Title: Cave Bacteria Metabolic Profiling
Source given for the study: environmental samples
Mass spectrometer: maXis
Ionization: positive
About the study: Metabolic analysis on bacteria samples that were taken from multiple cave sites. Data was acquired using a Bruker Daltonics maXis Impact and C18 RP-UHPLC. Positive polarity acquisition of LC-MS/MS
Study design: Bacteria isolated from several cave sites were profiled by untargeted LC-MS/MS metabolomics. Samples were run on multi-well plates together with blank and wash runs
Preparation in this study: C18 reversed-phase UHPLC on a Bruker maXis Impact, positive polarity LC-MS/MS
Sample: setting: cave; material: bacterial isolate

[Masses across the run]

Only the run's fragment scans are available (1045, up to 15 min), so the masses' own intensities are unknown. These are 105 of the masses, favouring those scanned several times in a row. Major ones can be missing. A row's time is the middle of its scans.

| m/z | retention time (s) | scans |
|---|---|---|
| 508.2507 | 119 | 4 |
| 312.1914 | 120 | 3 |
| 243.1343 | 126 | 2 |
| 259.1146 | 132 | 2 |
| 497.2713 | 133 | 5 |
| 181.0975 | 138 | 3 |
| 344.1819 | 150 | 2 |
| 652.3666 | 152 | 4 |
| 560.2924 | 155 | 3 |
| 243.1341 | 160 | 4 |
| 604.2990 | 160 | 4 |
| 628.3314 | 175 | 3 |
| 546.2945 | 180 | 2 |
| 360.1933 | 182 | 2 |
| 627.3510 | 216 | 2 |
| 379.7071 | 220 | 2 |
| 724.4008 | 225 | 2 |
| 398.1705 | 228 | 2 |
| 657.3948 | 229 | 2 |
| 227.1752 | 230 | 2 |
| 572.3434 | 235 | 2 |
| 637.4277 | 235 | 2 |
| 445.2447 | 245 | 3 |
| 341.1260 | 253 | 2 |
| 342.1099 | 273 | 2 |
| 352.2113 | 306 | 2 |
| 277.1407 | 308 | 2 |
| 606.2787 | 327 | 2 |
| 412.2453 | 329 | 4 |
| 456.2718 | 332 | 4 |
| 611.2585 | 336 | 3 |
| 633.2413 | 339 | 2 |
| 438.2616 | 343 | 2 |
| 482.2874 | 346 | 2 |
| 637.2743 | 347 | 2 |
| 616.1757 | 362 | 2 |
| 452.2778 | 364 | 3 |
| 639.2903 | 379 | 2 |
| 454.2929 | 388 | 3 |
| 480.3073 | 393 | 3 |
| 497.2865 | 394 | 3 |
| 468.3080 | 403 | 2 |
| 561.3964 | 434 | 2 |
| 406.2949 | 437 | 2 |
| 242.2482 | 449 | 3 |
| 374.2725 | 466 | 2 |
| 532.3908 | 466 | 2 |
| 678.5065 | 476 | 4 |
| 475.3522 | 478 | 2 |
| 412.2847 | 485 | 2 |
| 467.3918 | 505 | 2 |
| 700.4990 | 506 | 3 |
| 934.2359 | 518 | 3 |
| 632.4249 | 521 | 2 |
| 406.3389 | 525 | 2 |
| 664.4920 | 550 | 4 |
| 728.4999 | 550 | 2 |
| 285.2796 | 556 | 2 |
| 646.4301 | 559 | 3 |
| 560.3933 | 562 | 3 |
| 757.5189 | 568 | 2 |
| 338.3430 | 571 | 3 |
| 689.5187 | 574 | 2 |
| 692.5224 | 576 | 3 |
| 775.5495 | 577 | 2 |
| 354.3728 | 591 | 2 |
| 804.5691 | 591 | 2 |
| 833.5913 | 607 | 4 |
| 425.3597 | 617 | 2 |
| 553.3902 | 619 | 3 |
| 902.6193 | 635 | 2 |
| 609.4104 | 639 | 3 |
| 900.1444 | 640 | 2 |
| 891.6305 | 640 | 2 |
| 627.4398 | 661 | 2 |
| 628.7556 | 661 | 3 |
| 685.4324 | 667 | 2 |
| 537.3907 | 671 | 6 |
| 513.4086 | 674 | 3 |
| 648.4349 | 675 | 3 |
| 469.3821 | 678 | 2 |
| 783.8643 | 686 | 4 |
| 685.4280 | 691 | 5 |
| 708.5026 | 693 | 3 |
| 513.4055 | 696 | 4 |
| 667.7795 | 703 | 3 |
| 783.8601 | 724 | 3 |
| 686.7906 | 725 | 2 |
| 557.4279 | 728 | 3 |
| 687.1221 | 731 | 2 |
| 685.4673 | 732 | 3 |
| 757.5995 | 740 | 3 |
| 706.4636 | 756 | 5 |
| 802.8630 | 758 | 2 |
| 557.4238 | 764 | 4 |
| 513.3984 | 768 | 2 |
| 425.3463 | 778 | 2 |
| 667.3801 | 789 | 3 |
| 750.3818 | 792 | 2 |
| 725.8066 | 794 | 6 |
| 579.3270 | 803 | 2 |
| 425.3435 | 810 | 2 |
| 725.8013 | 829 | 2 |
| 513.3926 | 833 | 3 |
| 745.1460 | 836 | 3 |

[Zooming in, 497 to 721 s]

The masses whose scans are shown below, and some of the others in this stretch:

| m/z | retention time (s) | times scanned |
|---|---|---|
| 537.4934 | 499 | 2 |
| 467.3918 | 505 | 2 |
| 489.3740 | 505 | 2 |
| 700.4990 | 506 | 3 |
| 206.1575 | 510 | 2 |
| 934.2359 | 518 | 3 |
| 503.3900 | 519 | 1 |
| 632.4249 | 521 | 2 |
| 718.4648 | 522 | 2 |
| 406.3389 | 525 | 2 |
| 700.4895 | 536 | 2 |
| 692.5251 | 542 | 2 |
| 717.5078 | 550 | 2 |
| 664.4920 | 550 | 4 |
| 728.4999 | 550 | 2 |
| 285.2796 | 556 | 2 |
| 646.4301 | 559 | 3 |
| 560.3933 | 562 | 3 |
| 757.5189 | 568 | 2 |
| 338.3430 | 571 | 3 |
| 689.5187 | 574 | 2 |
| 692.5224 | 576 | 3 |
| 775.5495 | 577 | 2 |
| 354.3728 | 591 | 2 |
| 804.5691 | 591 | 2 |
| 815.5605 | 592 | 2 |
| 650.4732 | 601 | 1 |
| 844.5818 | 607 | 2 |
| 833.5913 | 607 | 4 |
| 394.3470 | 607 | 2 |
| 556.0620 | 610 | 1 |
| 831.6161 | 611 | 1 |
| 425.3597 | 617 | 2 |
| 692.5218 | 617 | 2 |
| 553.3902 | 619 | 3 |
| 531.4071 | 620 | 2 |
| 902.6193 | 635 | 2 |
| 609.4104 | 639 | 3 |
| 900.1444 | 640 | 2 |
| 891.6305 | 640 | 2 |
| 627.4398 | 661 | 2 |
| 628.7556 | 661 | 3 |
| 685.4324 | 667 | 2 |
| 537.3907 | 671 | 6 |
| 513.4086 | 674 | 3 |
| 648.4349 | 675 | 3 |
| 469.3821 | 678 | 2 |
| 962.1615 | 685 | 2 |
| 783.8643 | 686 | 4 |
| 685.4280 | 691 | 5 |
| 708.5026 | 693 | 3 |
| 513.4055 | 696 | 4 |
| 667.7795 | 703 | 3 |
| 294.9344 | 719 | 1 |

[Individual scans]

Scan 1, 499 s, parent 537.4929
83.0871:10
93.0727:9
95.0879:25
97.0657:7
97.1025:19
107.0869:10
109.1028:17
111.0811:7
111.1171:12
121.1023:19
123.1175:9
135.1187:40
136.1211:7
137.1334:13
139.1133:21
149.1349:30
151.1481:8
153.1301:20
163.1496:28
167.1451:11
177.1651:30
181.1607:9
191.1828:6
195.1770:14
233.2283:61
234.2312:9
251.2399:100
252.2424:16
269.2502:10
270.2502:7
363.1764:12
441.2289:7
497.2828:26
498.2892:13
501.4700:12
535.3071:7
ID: The ion is C34H65O4+. Estimated probability 1.00.
Peak assignments:
- 501.4700 C34H61O2+ loss of 2 H2O
- 269.2502 C17H33O2+
- 251.2399 C17H31O+
- 233.2283 C17H29+
- 181.1607 C12H21O+
- 177.1651 C13H21+
- 163.1496 C12H19+
- 151.1481 C11H19+
- 139.1133 C9H15O+
- 137.1334 C10H17+
- 135.1187 C10H15+
- 123.1175 C9H15+
- 121.1023 C9H13+
- 111.1171 C8H15+
- 111.0811 C7H11O+
- 109.1028 C8H13+
- 107.0869 C8H11+
- 97.1025 C7H13+
- 97.0657 C6H9O+
- 83.0871 C6H11+

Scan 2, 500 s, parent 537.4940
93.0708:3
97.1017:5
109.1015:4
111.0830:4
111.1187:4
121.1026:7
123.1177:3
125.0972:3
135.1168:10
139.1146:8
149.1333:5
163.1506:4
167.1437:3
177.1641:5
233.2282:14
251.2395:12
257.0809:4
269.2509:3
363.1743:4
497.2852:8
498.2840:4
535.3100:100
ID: The ion is C34H65O4+. A better scan would help confirm this. Some main peaks are unassigned, so the spectrum may be mixed.

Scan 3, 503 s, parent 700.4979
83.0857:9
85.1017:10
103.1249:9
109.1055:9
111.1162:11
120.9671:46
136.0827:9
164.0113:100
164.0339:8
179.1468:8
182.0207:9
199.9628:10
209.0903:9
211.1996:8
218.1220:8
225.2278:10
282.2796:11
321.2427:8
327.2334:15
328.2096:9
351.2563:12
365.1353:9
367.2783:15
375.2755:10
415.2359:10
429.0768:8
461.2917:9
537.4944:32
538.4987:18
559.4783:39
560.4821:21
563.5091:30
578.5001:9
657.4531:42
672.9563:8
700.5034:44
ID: Neutral losses: C2H8NO4P to 559.4783. Low-mass fragments fit 111.1162 C8H15+, 103.1249 C5H15N2+, 85.1017 C6H13+, 83.0857 C6H11+.

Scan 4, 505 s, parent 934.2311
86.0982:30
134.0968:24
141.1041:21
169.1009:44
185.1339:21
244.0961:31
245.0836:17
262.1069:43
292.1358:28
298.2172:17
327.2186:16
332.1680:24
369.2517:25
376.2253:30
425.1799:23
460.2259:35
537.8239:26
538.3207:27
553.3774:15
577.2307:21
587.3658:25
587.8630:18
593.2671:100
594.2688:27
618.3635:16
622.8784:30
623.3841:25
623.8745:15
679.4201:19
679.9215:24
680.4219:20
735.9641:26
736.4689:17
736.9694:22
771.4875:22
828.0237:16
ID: Low-mass fragments fit 141.1041 C7H13N2O+, 86.0982 C5H12N+.

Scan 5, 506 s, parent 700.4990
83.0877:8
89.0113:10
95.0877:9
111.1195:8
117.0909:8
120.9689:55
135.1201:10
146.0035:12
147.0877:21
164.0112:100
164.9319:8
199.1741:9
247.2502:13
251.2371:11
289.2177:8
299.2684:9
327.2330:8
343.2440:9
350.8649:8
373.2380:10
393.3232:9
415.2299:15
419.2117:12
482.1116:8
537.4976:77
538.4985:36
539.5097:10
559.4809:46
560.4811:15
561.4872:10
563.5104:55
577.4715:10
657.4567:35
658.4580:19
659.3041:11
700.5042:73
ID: Neutral losses: C3H6 to 658.4580, C2H8NO4P to 559.4809.

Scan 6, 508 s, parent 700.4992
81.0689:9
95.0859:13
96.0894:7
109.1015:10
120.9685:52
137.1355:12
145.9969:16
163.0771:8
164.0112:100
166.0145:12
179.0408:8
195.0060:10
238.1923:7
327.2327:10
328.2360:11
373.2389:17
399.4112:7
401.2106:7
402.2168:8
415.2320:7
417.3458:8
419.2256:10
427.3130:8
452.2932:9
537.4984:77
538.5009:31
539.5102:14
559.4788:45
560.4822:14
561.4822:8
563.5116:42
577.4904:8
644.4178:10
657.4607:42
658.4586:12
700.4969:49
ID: Neutral losses: C2H8NO4P to 559.4788.

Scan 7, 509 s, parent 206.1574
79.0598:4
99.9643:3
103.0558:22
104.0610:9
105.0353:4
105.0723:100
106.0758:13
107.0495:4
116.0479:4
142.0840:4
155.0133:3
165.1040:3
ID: Candidate ion formulas, none certain: C10H24NOS+ 0.52. Top candidate: [M+H]+ of C10H23NOS.

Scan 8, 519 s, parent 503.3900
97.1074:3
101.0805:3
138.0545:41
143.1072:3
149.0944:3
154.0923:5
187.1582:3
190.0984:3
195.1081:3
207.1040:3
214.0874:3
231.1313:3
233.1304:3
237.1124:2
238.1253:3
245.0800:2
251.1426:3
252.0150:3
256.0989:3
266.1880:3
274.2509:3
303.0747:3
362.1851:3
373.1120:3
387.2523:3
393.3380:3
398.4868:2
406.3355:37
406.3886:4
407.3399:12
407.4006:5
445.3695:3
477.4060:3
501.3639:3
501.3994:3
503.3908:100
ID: Low-mass fragments fit 101.0805 C3H9N4+.

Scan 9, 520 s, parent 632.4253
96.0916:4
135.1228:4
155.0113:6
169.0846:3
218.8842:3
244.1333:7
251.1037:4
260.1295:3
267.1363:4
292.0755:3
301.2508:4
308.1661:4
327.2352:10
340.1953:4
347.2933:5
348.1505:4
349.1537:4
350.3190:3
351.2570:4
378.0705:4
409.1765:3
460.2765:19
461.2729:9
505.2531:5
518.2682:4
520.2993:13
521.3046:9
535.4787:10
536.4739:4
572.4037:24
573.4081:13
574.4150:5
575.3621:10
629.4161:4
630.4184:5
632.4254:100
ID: Neutral losses: C2H4O2 to 572.4037.

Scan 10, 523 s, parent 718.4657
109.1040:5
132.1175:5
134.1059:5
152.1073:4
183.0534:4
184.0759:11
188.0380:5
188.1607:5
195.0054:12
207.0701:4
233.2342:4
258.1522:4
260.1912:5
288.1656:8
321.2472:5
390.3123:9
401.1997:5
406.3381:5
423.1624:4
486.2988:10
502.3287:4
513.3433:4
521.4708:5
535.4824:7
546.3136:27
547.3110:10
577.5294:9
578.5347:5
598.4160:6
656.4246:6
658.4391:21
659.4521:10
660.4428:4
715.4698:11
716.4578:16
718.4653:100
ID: Neutral losses: C2H4O2 to 658.4391.

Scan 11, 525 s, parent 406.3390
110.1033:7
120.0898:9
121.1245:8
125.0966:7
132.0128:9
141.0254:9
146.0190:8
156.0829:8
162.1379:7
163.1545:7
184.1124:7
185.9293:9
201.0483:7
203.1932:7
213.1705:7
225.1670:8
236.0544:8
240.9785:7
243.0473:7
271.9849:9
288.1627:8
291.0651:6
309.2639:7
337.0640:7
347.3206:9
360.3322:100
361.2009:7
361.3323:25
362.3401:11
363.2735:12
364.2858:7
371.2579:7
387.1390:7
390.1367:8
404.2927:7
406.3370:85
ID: Neutral losses: CH2O2 to 360.3322. Low-mass fragments fit 163.1545 C6H19N4O+.

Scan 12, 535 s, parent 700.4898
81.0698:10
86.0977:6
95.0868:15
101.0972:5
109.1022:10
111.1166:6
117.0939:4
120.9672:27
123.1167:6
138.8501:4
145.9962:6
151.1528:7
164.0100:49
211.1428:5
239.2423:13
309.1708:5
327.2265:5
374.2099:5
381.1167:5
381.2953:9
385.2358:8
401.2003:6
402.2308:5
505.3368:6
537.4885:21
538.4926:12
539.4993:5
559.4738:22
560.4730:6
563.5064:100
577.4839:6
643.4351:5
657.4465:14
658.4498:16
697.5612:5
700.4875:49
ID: A weak lead: PE 31:0, C36H72NO8P, [M+Na]+. A better scan would help confirm this. Estimated probability 0.67.
Peak assignments:
- 700.4875 C36H72NNaO8P+ precursor
- 658.4498 C33H66NNaO8P+ loss of C3H6
- 657.4465 C34H67NaO8P+ loss of C2H5N
- 643.4351 C33H65NaO8P+ loss of C3H7N
- 577.4839 C34H66NaO5+ loss of C2H6NO3P
- 563.5064 C34H68NaO4+ loss of C2H4NO4P
- 560.4730 C35H62NO4+
- 559.4738 C34H64NaO4+ loss of C2H8NO4P
- 145.9962 C2H6NNaO3P+
- 123.1167 C9H15+
- 120.9672 C2H2O4P+
- 111.1166 C8H15+
- 109.1022 C8H13+
- 101.0972 C6H13O+
- 95.0868 C7H11+
- 86.0977 C5H12N+
- 81.0698 C6H9+

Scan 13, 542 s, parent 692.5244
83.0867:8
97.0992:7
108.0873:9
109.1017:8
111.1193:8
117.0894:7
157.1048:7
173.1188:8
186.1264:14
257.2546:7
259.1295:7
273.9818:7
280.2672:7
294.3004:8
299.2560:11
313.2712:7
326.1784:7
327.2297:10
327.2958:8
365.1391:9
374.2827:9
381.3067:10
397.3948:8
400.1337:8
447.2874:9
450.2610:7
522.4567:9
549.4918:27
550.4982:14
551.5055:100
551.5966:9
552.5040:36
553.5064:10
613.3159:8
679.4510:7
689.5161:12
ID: Lipid: PE 32:0 (C37H74NO8P, [M+H]+).
Peak assignments:
- 551.5055 C35H67O4+ loss of C2H8NO4P
- 550.4982 C31H69NO4P+ loss of C6H6O4
- 549.4918 C35H65O4+
- 450.2610 C21H41NO7P+
- 447.2874 C23H44O6P+
- 313.2712 C19H37O3+
- 299.2560 C18H35O3+
- 259.1295 C9H24O6P+
- 186.1264 C13H16N+
- 173.1188 C9H17O3+
- 117.0894 C6H13O2+
- 109.1017 C8H13+
- 83.0867 C6H11+

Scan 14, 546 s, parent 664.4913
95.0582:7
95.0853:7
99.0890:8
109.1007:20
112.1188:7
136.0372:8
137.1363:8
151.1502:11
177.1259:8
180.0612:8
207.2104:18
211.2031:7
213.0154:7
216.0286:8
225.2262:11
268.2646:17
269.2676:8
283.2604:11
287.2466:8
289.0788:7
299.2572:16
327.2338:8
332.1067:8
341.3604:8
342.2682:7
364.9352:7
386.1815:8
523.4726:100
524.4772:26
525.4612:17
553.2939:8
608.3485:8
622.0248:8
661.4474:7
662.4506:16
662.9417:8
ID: Fragments are those of a phosphatidylethanolamine. Mass fits PE 30:0, C35H70NO8P, as [M+H]+. Sum composition; the individual chains are not resolved.
Peak assignments:
- 523.4726 C33H63O4+ loss of C2H8NO4P
- 327.2338 C22H31O2+
- 299.2572 C18H35O3+
- 283.2604 C18H35O2+
- 268.2646 C17H34NO+
- 213.0154 C5H10O7P+
- 207.2104 C15H27+
- 177.1259 C12H17O+
- 109.1007 C8H13+
- 95.0853 C7H11+

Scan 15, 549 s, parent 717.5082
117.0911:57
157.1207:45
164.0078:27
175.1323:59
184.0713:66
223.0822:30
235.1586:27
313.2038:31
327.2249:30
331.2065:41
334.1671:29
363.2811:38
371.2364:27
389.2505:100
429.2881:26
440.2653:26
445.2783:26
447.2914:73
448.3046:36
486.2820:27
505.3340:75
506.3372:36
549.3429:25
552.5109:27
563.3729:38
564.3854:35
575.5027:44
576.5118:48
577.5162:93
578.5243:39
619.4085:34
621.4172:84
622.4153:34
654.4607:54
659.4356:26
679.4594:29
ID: Candidate ion formulas, none certain: C39H74O9P+ 0.28.

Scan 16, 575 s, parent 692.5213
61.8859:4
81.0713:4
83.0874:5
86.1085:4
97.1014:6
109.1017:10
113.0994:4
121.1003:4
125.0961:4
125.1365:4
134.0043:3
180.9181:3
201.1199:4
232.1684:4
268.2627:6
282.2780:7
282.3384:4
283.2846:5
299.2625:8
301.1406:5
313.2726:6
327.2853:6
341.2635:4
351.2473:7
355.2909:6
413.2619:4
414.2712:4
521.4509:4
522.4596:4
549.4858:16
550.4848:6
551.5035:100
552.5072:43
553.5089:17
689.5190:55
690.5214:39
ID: [M+H]+ of PE 32:0, C37H74NO8P (rule-based lipid annotation). Only the total of carbons and double bonds is known.
Peak assignments:
- 551.5035 C35H67O4+ loss of C2H8NO4P
- 550.4848 C34H64NO4+
- 522.4596 C29H65NO4P+ loss of C8H10O4
- 413.2619 C19H42O7P+
- 313.2726 C19H37O3+
- 282.2780 C18H36NO+
- 268.2627 C17H34NO+
- 109.1017 C8H13+
- 97.1014 C7H13+
- 83.0874 C6H11+

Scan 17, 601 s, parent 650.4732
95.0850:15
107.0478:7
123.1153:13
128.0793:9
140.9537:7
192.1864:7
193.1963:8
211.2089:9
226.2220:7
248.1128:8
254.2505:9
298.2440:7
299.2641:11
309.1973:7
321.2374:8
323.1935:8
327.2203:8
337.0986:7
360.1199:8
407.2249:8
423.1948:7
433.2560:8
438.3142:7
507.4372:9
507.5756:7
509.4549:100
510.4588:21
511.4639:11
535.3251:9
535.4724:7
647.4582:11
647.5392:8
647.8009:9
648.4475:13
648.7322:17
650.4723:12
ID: PE 29:0, C34H68NO8P, [M+H]+; phosphatidylethanolamine by its class-specific fragments. Sum composition; the individual chains are not resolved.
Peak assignments:
- 650.4723 C34H69NO8P+ precursor
- 509.4549 C32H61O4+ loss of C2H8NO4P
- 254.2505 C16H32NO+
- 193.1963 C14H25+
- 123.1153 C9H15+
- 107.0478 C7H7O+
- 95.0850 C7H11+

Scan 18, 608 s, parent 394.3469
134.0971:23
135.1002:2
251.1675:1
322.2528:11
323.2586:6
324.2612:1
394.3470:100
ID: Tentative: DODPA (C28H43N, [M+H]+), CC(C)(C)CC(C)(C)c1ccc(Nc2ccc(C(C)(C)CC(C)(C)C)cc2)cc1, or a close isomer.
Peak assignments:
- 394.3470 C28H44N+ precursor
- 322.2528 C23H32N+ loss of C5H12
- 134.0971 C9H12N+

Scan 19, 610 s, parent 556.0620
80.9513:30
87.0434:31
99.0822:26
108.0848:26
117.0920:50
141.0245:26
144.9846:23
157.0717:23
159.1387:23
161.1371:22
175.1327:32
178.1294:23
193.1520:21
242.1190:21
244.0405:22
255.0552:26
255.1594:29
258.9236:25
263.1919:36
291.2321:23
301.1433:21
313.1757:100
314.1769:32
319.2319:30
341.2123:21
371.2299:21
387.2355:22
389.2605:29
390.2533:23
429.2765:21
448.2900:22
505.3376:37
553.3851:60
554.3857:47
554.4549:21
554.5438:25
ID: Low-mass fragments fit 99.0822 C6H11O+, 87.0434 C4H7O2+.

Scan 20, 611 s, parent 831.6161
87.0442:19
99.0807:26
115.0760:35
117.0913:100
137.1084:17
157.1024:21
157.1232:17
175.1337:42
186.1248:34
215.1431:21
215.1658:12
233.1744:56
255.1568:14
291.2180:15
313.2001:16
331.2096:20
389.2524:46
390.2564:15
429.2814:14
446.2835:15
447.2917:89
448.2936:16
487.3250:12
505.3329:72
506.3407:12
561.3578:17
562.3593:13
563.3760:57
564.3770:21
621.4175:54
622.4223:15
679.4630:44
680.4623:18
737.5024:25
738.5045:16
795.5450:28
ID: Low-mass fragments fit 137.1084 C8H13N2+, 87.0442 C4H7O2+.

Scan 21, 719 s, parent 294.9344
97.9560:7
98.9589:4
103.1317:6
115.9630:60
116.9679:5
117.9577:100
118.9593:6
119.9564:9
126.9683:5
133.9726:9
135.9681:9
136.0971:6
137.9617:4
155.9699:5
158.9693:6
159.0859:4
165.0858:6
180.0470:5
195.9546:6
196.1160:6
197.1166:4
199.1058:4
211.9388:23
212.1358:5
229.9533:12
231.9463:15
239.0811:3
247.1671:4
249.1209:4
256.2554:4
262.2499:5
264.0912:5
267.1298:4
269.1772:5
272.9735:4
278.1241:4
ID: Likely inorganic or metal-containing ion. A better scan would help confirm this. Estimated probability 0.68.

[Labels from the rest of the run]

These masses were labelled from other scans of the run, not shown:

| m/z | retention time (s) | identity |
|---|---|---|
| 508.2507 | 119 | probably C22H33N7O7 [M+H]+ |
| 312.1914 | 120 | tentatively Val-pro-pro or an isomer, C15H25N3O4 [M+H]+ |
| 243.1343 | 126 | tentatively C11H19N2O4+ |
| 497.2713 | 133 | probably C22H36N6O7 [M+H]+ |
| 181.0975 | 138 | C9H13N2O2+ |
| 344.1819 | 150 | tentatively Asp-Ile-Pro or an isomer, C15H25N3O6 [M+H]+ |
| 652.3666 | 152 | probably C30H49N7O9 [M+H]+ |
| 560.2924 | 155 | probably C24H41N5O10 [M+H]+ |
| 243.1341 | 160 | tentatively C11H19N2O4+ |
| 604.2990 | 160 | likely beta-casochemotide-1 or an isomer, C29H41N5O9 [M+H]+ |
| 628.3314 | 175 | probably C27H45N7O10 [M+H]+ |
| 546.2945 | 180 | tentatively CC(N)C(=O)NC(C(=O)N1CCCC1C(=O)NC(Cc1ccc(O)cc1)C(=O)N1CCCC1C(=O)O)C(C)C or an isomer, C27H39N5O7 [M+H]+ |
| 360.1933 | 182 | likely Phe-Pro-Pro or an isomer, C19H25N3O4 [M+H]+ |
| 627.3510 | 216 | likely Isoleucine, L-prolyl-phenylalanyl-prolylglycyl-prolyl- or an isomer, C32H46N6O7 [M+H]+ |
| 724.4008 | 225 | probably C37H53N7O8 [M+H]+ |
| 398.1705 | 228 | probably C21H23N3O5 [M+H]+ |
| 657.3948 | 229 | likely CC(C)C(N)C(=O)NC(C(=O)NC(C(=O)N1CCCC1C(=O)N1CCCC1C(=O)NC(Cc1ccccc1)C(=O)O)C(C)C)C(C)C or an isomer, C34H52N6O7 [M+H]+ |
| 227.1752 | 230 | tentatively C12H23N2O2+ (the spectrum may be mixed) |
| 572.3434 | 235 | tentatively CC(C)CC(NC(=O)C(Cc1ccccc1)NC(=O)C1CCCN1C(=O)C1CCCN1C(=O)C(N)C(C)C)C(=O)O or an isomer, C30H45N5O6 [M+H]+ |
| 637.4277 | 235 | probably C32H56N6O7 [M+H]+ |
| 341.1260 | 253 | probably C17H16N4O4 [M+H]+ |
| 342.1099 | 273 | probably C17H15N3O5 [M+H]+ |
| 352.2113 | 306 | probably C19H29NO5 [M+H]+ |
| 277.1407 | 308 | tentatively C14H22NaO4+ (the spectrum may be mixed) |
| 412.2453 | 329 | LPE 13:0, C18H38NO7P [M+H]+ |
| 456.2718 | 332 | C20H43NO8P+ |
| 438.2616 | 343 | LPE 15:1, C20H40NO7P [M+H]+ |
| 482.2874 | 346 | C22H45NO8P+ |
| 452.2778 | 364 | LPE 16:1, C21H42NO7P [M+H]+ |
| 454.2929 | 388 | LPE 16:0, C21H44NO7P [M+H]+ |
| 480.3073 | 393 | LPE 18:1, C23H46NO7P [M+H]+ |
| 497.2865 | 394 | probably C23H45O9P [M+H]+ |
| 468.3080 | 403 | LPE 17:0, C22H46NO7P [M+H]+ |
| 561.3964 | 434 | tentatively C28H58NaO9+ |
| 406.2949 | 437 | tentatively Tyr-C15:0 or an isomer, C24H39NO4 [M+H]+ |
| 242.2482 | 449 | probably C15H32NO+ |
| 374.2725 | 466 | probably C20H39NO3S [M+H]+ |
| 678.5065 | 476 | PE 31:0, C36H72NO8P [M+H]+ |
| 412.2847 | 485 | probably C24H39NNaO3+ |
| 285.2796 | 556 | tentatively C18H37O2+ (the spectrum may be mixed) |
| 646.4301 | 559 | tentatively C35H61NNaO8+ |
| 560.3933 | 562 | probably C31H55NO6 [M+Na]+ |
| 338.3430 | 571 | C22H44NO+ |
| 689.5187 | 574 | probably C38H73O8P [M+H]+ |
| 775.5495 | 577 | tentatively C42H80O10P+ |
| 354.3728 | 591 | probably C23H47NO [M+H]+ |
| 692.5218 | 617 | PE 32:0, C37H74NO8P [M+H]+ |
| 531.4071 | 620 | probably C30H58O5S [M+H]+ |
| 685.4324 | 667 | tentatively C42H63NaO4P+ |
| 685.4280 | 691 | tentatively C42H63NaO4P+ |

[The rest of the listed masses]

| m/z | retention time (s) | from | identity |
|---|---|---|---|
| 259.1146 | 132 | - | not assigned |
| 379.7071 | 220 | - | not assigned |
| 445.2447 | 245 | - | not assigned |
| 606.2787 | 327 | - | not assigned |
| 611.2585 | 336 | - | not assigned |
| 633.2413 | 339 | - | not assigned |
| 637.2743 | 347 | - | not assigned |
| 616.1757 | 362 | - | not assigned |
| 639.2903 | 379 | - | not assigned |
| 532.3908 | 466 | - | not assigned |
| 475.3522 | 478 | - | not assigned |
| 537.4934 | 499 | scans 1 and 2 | C34H65O4+ |
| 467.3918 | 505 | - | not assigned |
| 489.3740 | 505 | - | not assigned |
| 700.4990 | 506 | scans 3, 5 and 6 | not assigned |
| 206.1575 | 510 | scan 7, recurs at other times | not assigned (perhaps background, or a peak's tail) |
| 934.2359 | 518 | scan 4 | not assigned |
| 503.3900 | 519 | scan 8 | not assigned |
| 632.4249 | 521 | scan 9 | not assigned |
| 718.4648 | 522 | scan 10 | not assigned |
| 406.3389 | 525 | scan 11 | not assigned |
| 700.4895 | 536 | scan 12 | tentatively PE 31:0, C36H72NO8P [M+Na]+ |
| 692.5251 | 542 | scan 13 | PE 32:0, C37H74NO8P [M+H]+ |
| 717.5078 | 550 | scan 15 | not assigned |
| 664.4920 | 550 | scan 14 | PE 30:0, C35H70NO8P [M+H]+ |
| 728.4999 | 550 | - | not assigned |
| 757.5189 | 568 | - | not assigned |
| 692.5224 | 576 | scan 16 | PE 32:0, C37H74NO8P [M+H]+ |
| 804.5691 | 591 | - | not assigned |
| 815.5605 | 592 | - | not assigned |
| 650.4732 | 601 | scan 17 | PE 29:0, C34H68NO8P [M+H]+ |
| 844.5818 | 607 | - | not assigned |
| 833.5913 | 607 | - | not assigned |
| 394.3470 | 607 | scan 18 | tentatively DODPA or an isomer, C28H43N [M+H]+, usually a lab contaminant |
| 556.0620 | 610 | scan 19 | not assigned |
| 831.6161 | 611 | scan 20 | not assigned |
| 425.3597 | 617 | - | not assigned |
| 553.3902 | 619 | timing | probably [M+Na]+ of the molecule that gives 531.4071 (C30H58O5S) |
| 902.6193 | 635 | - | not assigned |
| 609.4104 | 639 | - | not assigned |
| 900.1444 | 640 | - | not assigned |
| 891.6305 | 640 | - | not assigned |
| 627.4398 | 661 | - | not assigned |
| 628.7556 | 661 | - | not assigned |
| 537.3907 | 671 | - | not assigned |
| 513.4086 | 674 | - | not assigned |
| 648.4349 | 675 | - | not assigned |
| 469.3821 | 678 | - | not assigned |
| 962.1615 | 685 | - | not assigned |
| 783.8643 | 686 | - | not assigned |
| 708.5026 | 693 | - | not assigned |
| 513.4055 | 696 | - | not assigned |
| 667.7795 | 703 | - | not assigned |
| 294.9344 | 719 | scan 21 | probably an inorganic or metal-containing ion |
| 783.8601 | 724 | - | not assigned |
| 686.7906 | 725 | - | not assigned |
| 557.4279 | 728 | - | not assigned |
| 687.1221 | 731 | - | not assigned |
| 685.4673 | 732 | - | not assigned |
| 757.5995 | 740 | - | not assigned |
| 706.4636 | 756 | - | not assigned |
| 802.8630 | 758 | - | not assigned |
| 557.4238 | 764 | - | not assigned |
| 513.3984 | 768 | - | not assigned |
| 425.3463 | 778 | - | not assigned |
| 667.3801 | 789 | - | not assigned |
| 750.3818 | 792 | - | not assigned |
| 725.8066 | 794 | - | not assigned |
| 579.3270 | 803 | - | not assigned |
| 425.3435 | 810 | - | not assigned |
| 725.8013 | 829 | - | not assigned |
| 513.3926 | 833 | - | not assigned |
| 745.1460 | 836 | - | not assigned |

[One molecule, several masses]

- At 620 s, 2 masses probably come from one molecule, C30H58O5S: 531.4071 [M+H]+ and 553.3902 [M+Na]+.